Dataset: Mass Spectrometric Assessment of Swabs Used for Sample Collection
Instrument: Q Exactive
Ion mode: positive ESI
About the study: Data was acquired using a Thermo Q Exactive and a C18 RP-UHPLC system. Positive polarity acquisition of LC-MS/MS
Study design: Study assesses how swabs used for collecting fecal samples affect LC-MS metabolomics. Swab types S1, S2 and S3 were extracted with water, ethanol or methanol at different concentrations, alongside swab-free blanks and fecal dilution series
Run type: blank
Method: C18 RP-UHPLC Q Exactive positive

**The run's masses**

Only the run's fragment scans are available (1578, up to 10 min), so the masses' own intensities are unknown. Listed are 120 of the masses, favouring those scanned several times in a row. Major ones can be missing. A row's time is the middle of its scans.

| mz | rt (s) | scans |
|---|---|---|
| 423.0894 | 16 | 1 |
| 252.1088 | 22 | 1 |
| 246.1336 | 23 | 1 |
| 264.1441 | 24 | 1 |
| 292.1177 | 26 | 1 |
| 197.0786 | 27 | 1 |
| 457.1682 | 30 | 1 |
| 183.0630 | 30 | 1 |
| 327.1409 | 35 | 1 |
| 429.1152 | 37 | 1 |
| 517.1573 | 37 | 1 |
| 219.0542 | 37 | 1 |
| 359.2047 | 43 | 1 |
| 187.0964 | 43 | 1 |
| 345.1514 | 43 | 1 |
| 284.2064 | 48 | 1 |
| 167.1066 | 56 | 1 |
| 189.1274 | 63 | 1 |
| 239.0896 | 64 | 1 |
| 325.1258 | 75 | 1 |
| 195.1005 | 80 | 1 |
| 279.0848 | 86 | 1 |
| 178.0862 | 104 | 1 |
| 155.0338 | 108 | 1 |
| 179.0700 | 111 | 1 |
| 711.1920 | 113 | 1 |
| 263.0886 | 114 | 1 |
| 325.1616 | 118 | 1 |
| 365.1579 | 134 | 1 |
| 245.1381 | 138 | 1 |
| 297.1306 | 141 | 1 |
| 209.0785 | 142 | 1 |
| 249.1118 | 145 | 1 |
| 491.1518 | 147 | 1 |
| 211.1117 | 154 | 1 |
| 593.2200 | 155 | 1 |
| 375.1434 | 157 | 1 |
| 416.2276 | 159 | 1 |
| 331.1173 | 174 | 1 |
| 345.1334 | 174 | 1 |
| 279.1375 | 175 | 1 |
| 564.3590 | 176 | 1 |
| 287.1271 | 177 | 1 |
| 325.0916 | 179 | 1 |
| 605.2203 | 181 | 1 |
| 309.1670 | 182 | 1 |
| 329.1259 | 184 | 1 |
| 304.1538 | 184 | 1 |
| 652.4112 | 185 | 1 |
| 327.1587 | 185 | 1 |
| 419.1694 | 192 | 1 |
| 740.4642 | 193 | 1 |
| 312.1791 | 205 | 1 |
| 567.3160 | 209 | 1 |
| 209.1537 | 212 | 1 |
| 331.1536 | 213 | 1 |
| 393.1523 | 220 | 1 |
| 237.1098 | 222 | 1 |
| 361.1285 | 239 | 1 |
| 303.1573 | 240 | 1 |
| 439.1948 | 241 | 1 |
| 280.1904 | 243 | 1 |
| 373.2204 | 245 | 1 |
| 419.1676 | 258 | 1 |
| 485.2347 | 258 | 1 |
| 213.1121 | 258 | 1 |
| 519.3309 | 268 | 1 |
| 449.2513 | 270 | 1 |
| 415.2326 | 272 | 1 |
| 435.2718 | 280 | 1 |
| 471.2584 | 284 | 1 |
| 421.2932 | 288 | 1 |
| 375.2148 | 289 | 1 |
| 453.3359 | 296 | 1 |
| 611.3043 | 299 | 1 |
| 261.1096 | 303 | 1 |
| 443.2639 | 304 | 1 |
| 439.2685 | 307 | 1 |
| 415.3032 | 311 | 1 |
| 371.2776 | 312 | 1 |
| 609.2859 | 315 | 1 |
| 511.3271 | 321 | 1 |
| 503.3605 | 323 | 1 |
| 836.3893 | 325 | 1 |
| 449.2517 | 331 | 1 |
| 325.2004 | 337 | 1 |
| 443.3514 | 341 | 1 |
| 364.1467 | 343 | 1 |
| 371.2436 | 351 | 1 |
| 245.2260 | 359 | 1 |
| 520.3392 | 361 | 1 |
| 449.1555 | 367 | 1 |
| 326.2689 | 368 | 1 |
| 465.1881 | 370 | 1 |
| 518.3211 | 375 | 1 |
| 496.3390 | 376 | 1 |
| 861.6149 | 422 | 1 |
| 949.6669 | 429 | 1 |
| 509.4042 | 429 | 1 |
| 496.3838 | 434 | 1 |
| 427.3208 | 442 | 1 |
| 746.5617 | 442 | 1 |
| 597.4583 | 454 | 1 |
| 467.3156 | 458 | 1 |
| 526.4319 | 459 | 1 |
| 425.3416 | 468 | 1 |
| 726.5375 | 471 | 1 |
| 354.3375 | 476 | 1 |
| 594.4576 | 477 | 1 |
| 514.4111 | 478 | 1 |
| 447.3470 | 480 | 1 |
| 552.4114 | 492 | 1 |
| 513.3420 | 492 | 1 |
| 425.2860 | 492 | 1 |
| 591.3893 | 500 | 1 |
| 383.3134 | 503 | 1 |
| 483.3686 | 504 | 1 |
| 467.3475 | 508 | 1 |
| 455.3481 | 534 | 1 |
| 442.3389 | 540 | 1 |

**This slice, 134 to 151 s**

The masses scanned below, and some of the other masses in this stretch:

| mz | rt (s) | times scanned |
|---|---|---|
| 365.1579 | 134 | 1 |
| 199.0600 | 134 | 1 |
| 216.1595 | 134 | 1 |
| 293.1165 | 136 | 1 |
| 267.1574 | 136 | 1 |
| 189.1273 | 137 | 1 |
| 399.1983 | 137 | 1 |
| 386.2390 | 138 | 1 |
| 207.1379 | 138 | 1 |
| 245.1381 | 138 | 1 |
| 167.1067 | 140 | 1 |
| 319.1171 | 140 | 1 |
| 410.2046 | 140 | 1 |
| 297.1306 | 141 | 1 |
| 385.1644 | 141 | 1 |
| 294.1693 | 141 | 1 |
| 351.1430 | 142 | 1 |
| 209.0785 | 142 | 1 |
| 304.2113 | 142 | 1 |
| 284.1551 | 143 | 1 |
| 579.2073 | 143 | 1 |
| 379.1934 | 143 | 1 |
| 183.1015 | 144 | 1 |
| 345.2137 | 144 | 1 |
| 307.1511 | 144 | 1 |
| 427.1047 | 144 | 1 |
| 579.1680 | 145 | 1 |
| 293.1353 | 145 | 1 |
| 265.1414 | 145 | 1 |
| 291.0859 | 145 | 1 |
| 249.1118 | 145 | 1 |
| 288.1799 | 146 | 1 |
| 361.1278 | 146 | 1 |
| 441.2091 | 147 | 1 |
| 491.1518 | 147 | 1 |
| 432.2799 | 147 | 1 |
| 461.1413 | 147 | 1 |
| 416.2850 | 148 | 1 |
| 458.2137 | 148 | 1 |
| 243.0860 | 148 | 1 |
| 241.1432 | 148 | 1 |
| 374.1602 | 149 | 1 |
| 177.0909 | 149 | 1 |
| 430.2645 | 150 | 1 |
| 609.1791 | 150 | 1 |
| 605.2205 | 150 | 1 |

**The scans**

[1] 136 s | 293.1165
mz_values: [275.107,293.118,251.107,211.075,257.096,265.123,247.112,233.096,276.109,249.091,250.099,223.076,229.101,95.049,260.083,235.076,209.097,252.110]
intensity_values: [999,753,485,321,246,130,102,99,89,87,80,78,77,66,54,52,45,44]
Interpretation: The ion is C19H17O3+. Confidence 1.00.
Annotated peaks: m/z 95.049 C6H7O+; m/z 209.097 C15H13O+ loss of C4H4O2; m/z 211.075 C14H11O2+ loss of C5H6O; m/z 223.076 C15H11O2+ loss of C4H6O; m/z 229.101 C18H13+ loss of CH2O2 + H2O; m/z 233.096 C17H13O+ loss of C2H4O2; m/z 235.076 C16H11O2+ loss of C3H6O; m/z 247.112 C18H15O+ loss of CH2O2; m/z 249.091 C17H13O2+ loss of C2H4O; m/z 251.107 C17H15O2+ loss of C2H2O; m/z 257.096 C19H13O+ loss of 2 H2O; m/z 265.123 C18H17O2+ loss of CO; m/z 275.107 C19H15O2+ loss of H2O; m/z 293.118 C19H17O3+ (precursor)
Possible structures for C19H16O3 [M+H]+ (probability): O=C1C=CC=Cc2ccc(O)c(c2)-c2cc(ccc2O)CC1 (in silico) 13%; O=C1C=CC=CCc2ccc(O)c(c2)-c2cc(ccc2O)C1 (in silico) 4%; not listed 83%

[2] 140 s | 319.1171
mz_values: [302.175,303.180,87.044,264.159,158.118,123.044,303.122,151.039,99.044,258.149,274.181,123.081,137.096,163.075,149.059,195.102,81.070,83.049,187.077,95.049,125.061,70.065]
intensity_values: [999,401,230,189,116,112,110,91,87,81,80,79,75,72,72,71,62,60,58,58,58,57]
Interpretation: Best ion formula, uncertain: C17H19O6+. Some main peaks are unassigned, so the spectrum may be mixed.

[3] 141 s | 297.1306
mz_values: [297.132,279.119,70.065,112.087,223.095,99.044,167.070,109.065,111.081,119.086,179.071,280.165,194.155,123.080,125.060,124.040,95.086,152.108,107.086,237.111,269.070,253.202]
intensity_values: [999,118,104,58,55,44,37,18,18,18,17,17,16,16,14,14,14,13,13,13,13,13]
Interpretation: Losses from the precursor: H2O to 279.119, C2H4O2 to 237.111. Tentative formulas, best first: C11H17N6O4+, score 0.89. If right, neutral C11H16N6O4, [M+H]+. If C11H17N6O4+: assigned product ions: 279.119 C11H15N6O3+, 125.060 C7H9O2+, 124.040 C6H6NO2+, 112.087 C5H10N3+, 111.081 C7H11O+, 109.065 C7H9O+, 99.044 C5H7O2+, 95.086 C7H11+, 70.065 C4H8N+. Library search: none.

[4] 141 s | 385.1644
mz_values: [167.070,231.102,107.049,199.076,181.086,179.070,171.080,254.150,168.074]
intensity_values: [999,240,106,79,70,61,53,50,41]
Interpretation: Likely formula C22H24O6 ([M+H]+, ion C22H25O6+). Confidence 0.75.
Annotated peaks: m/z 107.049 C7H7O+; m/z 167.070 C9H11O3+; m/z 171.080 C12H11O+; m/z 179.070 C10H11O3+; m/z 181.086 C10H13O3+; m/z 199.076 C13H11O2+; m/z 231.102 C14H15O3+

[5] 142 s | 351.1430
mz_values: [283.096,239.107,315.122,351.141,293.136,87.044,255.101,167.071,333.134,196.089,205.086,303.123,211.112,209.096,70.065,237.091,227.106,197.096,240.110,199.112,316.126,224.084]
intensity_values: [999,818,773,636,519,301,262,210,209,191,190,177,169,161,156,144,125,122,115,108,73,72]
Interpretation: Reads as calcium adduct ion (CaC12H27N2O7+). Confidence 0.53.

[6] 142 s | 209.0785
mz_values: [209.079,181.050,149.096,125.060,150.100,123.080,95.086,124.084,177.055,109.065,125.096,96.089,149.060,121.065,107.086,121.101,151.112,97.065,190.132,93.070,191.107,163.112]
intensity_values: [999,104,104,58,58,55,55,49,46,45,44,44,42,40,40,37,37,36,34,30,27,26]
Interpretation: Low-mass fragments fit 125.096 C8H13O+, 125.060 C7H9O2+, 123.080 C8H11O+, 109.065 C7H9O+, 107.086 C8H11+, 97.065 C6H9O+, 95.086 C7H11+, 93.070 C7H9+. No formula scored well. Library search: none.

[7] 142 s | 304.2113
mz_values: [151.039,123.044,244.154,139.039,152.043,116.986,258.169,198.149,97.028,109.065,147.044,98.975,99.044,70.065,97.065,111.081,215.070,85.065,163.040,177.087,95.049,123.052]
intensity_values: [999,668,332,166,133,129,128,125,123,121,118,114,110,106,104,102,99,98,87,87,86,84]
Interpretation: Losses from the precursor: C2H6O to 258.169. Low-mass fragments fit 111.081 C7H11O+, 99.044 C5H7O2+, 97.065 C6H9O+, 97.028 C5H5O2+, 85.065 C5H9O+, 70.065 C4H8N+. No formula scored well. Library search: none.

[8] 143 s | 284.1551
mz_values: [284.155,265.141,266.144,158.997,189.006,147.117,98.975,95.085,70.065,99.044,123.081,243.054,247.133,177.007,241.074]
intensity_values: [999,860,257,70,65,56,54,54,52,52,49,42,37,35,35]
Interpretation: Best ion formula, uncertain: C13H24NaO5+. The selected precursor is its M+1 isotope peak. Confidence 0.51.

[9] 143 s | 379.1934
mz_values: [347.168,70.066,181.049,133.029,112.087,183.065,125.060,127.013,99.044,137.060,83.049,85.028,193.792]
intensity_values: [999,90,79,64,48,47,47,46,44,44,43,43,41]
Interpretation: Losses from the precursor: CH4O to 347.168. Low-mass fragments fit 70.066 C4H8N+. No formula scored well. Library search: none.

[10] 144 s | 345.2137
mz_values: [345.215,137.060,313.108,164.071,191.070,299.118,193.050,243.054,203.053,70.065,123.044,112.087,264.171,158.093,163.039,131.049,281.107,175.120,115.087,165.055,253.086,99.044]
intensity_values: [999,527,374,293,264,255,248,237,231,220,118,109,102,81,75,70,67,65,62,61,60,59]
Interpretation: Likely formula C15H28N4O5 ([M+H]+, ion C15H29N4O5+). This scan alone may not settle the call. Confidence 0.80.
Annotated peaks: m/z 70.065 C4H8N+; m/z 99.044 C5H7O2+; m/z 112.087 C5H10N3+; m/z 115.087 C5H11N2O+; m/z 123.044 C7H7O2+; m/z 131.049 C9H7O+; m/z 137.060 C8H9O2+; m/z 158.093 C6H12N3O2+; m/z 163.039 C9H7O3+; m/z 164.071 C9H10NO2+; m/z 165.055 C9H9O3+; m/z 175.120 C6H15N4O2+; m/z 203.053 C6H9N3O5+•; m/z 264.171 C14H22N3O2+; m/z 345.215 C15H29N4O5+ (precursor)
Possible structures for C15H28N4O5 [M+H]+ (probability): N=C(N)NCCCC(NC(=O)CCCCCCCC(=O)O)C(=O)O (in silico) 13%; not listed 87%

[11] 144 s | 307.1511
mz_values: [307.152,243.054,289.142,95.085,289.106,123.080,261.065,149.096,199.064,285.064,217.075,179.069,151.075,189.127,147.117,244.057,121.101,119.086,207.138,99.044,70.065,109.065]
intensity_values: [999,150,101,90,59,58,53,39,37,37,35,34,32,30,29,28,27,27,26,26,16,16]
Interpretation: Losses from the precursor: H2O to 289.142. Low-mass fragments fit 149.096 C10H13O+, 147.117 C11H15+, 123.080 C8H11O+, 121.101 C9H13+, 119.086 C9H11+, 109.065 C7H9O+, 99.044 C5H7O2+, 95.085 C7H11+, 70.065 C4H8N+. No formula scored well. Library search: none.

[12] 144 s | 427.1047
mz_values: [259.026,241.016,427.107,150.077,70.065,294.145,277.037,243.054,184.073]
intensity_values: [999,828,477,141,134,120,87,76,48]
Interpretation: Low-mass fragments fit 150.077 C6H8N5+, 70.065 C4H8N+. No formula scored well. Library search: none.

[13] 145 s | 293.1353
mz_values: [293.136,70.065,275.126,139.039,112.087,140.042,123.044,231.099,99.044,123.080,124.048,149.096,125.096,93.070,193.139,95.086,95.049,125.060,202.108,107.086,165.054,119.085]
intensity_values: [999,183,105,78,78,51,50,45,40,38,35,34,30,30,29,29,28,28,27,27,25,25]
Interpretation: Losses from the precursor: H2O to 275.126. Tentative formulas, best first: C12H17N6O3+, score 0.86. If right, neutral C12H16N6O3, [M+H]+. If C12H17N6O3+: fragment formulas: 275.126 C12H15N6O2+, 231.099 C10H11N6O+, 139.039 C7H7O3+, 125.096 C8H13O+, 125.060 C7H9O2+, 123.080 C8H11O+, 123.044 C7H7O2+, 112.087 C5H10N3+, 107.086 C8H11+, 99.044 C5H7O2+, 95.086 C7H11+, 95.049 C6H7O+, 93.070 C7H9+, 70.065 C4H8N+. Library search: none.

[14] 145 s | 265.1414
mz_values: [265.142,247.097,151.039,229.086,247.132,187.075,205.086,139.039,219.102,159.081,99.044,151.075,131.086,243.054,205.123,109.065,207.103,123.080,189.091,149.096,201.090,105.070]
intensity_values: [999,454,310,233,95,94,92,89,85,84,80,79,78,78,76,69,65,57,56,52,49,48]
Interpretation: Best ion formula, uncertain: C13H22NaO4+. This ion alone may not settle the call.

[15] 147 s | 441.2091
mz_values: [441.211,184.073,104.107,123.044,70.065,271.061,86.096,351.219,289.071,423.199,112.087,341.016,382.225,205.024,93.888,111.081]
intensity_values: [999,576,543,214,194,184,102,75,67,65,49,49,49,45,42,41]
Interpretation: Losses from the precursor: H2O to 423.199. Low-mass fragments fit 123.044 C7H7O2+, 112.087 C5H10N3+, 111.081 C7H11O+, 104.107 C5H14NO+, 86.096 C5H12N+, 70.065 C4H8N+. Often a marker: 104.107 (choline), 70.065 (proline immonium); isomers are possible. Tentative formulas, best first: C18H29N6O7+, score 0.19. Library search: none.

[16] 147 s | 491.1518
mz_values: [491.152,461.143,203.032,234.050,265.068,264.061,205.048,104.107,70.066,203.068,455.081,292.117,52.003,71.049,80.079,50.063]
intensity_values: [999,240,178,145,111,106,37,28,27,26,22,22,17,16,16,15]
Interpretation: Losses from the precursor: CH2O to 461.143. Low-mass fragments fit 104.107 C5H14NO+, 71.049 C4H7O+, 70.066 C4H8N+. No formula scored well. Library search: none.

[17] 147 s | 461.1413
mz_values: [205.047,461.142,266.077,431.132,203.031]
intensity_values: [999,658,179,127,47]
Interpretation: Likely formula C21H26O10 ([M+Na]+, ion C21H26NaO10+). Confidence 0.86.
Annotated peaks: m/z 203.031 C9H8NaO4+; m/z 205.047 C9H10NaO4+; m/z 266.077 C11H15NaO6+•; m/z 431.132 C20H24NaO9+ loss of CH2O; m/z 461.142 C21H26NaO10+ (precursor)
Possible structures for C21H26O10 [M+Na]+ (probability): COc1cc(C(=O)C(CO)Oc2c(OC)cc(C(O)C(O)CO)cc2OC)ccc1O (in silico) 23%; not listed 77%

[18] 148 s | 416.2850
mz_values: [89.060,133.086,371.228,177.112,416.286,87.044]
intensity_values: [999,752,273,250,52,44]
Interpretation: Likely formula C18H38O9 ([M+NH4]+, ion C18H42NO9+). Confidence 0.84. Class: Organooxygen compounds.
Annotated peaks: m/z 87.044 C4H7O2+; m/z 89.060 C4H9O2+; m/z 133.086 C6H13O3+; m/z 177.112 C8H17O4+; m/z 371.228 C16H35O9+ loss of C2H7N; m/z 416.286 C18H42NO9+ (precursor)
Possible structures for C18H38O9 [M+NH4]+ (probability): 3,6,9,12,15,18,21,24-octaoxahexacosan-1-ol, CCOCCOCCOCCOCCOCCOCCOCCOCCO 41%; not listed 59%

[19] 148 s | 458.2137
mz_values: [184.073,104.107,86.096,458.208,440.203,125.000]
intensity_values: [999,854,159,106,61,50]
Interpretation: Tentatively the lipid LPC 10:1;O3 (C18H36NO10P, [M+H]+). Confidence 0.81.
Annotated peaks: m/z 86.096 C5H12N+; m/z 104.107 C5H14NO+; m/z 125.000 C2H6O4P+; m/z 184.073 C5H15NO4P+; m/z 440.203 C18H35NO9P+ loss of H2O

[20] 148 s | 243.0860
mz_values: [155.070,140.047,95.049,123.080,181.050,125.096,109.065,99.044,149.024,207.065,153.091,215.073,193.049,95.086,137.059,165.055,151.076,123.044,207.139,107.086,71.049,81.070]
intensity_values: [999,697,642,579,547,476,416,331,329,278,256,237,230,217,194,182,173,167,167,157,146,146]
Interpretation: Tentatively 2,3-dihydroxy-1-(4-hydroxy-3,5-dimethoxyphenyl)propan-1-one, COc1cc(C(=O)C(O)CO)cc(OC)c1O (C11H14O6, [M+H]+). Confidence 0.57.
Annotated peaks: m/z 71.049 C4H7O+; m/z 81.070 C6H9+; m/z 95.049 C6H7O+; m/z 95.086 C7H11+; m/z 99.044 C5H7O2+; m/z 107.086 C8H11+; m/z 109.065 C7H9O+; m/z 123.044 C7H7O2+; m/z 123.080 C8H11O+; m/z 125.096 C8H13O+; m/z 137.059 C8H9O2+; m/z 140.047 C7H8O3+•; m/z 149.024 C8H5O3+; m/z 151.076 C9H11O2+ loss of C2H4O4; m/z 153.091 C9H13O2+ loss of C2H2O4; m/z 155.070 C8H11O3+ loss of C3H4O3; m/z 165.055 C9H9O3+ loss of C2H6O3; m/z 181.050 C9H9O4+ loss of C2H6O2; m/z 193.049 C10H9O4+; m/z 207.065 C11H11O4+ loss of 2 H2O
Possible structures for C11H14O6 [M+H]+ (probability): 2,3-dihydroxy-1-(4-hydroxy-3,5-dimethoxyphenyl)propan-1-one, COc1cc(C(=O)C(O)CO)cc(OC)c1O 57%; methyl 2-hydroxy-2-(4-hydroxy-3,5-dimethoxyphenyl)acetate, COC(=O)C(O)c1cc(OC)c(O)c(OC)c1 3%; not listed 40%

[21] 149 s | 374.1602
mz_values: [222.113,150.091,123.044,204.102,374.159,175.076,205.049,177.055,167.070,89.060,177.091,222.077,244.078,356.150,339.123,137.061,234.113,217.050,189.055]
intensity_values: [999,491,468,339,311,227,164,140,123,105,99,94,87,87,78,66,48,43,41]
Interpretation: Likely formula C20H23NO6 ([M+H]+, ion C20H24NO6+). Confidence 0.91.
Annotated peaks: m/z 89.060 C4H9O2+; m/z 123.044 C7H7O2+; m/z 137.061 C8H9O2+; m/z 150.091 C9H12NO+; m/z 167.070 C9H11O3+; m/z 175.076 C11H11O2+; m/z 177.055 C10H9O3+; m/z 177.091 C11H13O2+; m/z 189.055 C11H9O3+; m/z 204.102 C12H14NO2+; m/z 205.049 C11H9O4+; m/z 217.050 C12H9O4+; m/z 222.077 C11H12NO4+; m/z 222.113 C12H16NO3+; m/z 234.113 C13H16NO3+; m/z 339.123 C20H19O5+ loss of H2O + NH3; m/z 356.150 C20H22NO5+ loss of H2O; m/z 374.159 C20H24NO6+ (precursor)

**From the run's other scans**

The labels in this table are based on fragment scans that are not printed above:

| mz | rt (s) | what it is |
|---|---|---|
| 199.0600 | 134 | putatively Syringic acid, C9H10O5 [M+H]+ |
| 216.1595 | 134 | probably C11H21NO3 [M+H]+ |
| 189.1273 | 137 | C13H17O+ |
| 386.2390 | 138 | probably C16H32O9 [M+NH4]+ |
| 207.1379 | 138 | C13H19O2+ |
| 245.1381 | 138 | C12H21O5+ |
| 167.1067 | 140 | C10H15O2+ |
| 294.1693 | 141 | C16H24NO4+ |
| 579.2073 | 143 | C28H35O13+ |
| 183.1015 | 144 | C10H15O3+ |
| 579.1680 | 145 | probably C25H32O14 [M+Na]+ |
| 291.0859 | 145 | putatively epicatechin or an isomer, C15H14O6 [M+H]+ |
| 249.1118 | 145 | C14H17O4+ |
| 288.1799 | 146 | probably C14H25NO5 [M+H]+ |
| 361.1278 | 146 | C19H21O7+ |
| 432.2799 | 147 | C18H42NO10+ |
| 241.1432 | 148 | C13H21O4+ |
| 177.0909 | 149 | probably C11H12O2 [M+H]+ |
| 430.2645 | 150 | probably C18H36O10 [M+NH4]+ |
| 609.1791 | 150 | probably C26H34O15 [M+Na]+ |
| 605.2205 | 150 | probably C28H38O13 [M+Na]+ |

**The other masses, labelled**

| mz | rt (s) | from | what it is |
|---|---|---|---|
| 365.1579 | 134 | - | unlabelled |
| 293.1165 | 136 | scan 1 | C19H17O3+ |
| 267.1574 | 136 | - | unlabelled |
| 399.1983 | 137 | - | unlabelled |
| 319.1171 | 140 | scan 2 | tentatively C17H19O6+ (the spectrum may be mixed) |
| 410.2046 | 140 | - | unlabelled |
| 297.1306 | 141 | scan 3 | unlabelled |
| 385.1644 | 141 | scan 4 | probably C22H24O6 [M+H]+ |
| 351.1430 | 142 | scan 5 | probably a calcium adduct ion |
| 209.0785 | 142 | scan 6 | unlabelled |
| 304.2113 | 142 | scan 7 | unlabelled |
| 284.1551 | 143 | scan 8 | perhaps an isotope peak of C13H24NaO5+ |
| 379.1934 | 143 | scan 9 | unlabelled |
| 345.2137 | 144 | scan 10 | probably C15H28N4O5 [M+H]+ |
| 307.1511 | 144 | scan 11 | unlabelled |
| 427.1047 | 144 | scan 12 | unlabelled |
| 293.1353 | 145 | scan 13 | unlabelled |
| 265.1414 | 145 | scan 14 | tentatively C13H22NaO4+ |
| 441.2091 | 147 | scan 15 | unlabelled |
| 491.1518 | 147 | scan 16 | unlabelled |
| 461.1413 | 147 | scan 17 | probably C21H26O10 [M+Na]+ |
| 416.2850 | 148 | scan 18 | probably C18H38O9 [M+NH4]+, in a PEG-type series, so probably a contaminant |
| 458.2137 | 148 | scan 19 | tentatively LPC 10:1;O3, C18H36NO10P [M+H]+ |
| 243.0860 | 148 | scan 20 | tentatively 2,3-dihydroxy-1-(4-hydroxy-3,5-dimethoxyphenyl)propan-1-one, C11H14O6 [M+H]+ |
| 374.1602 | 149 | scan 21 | probably C20H23NO6 [M+H]+ |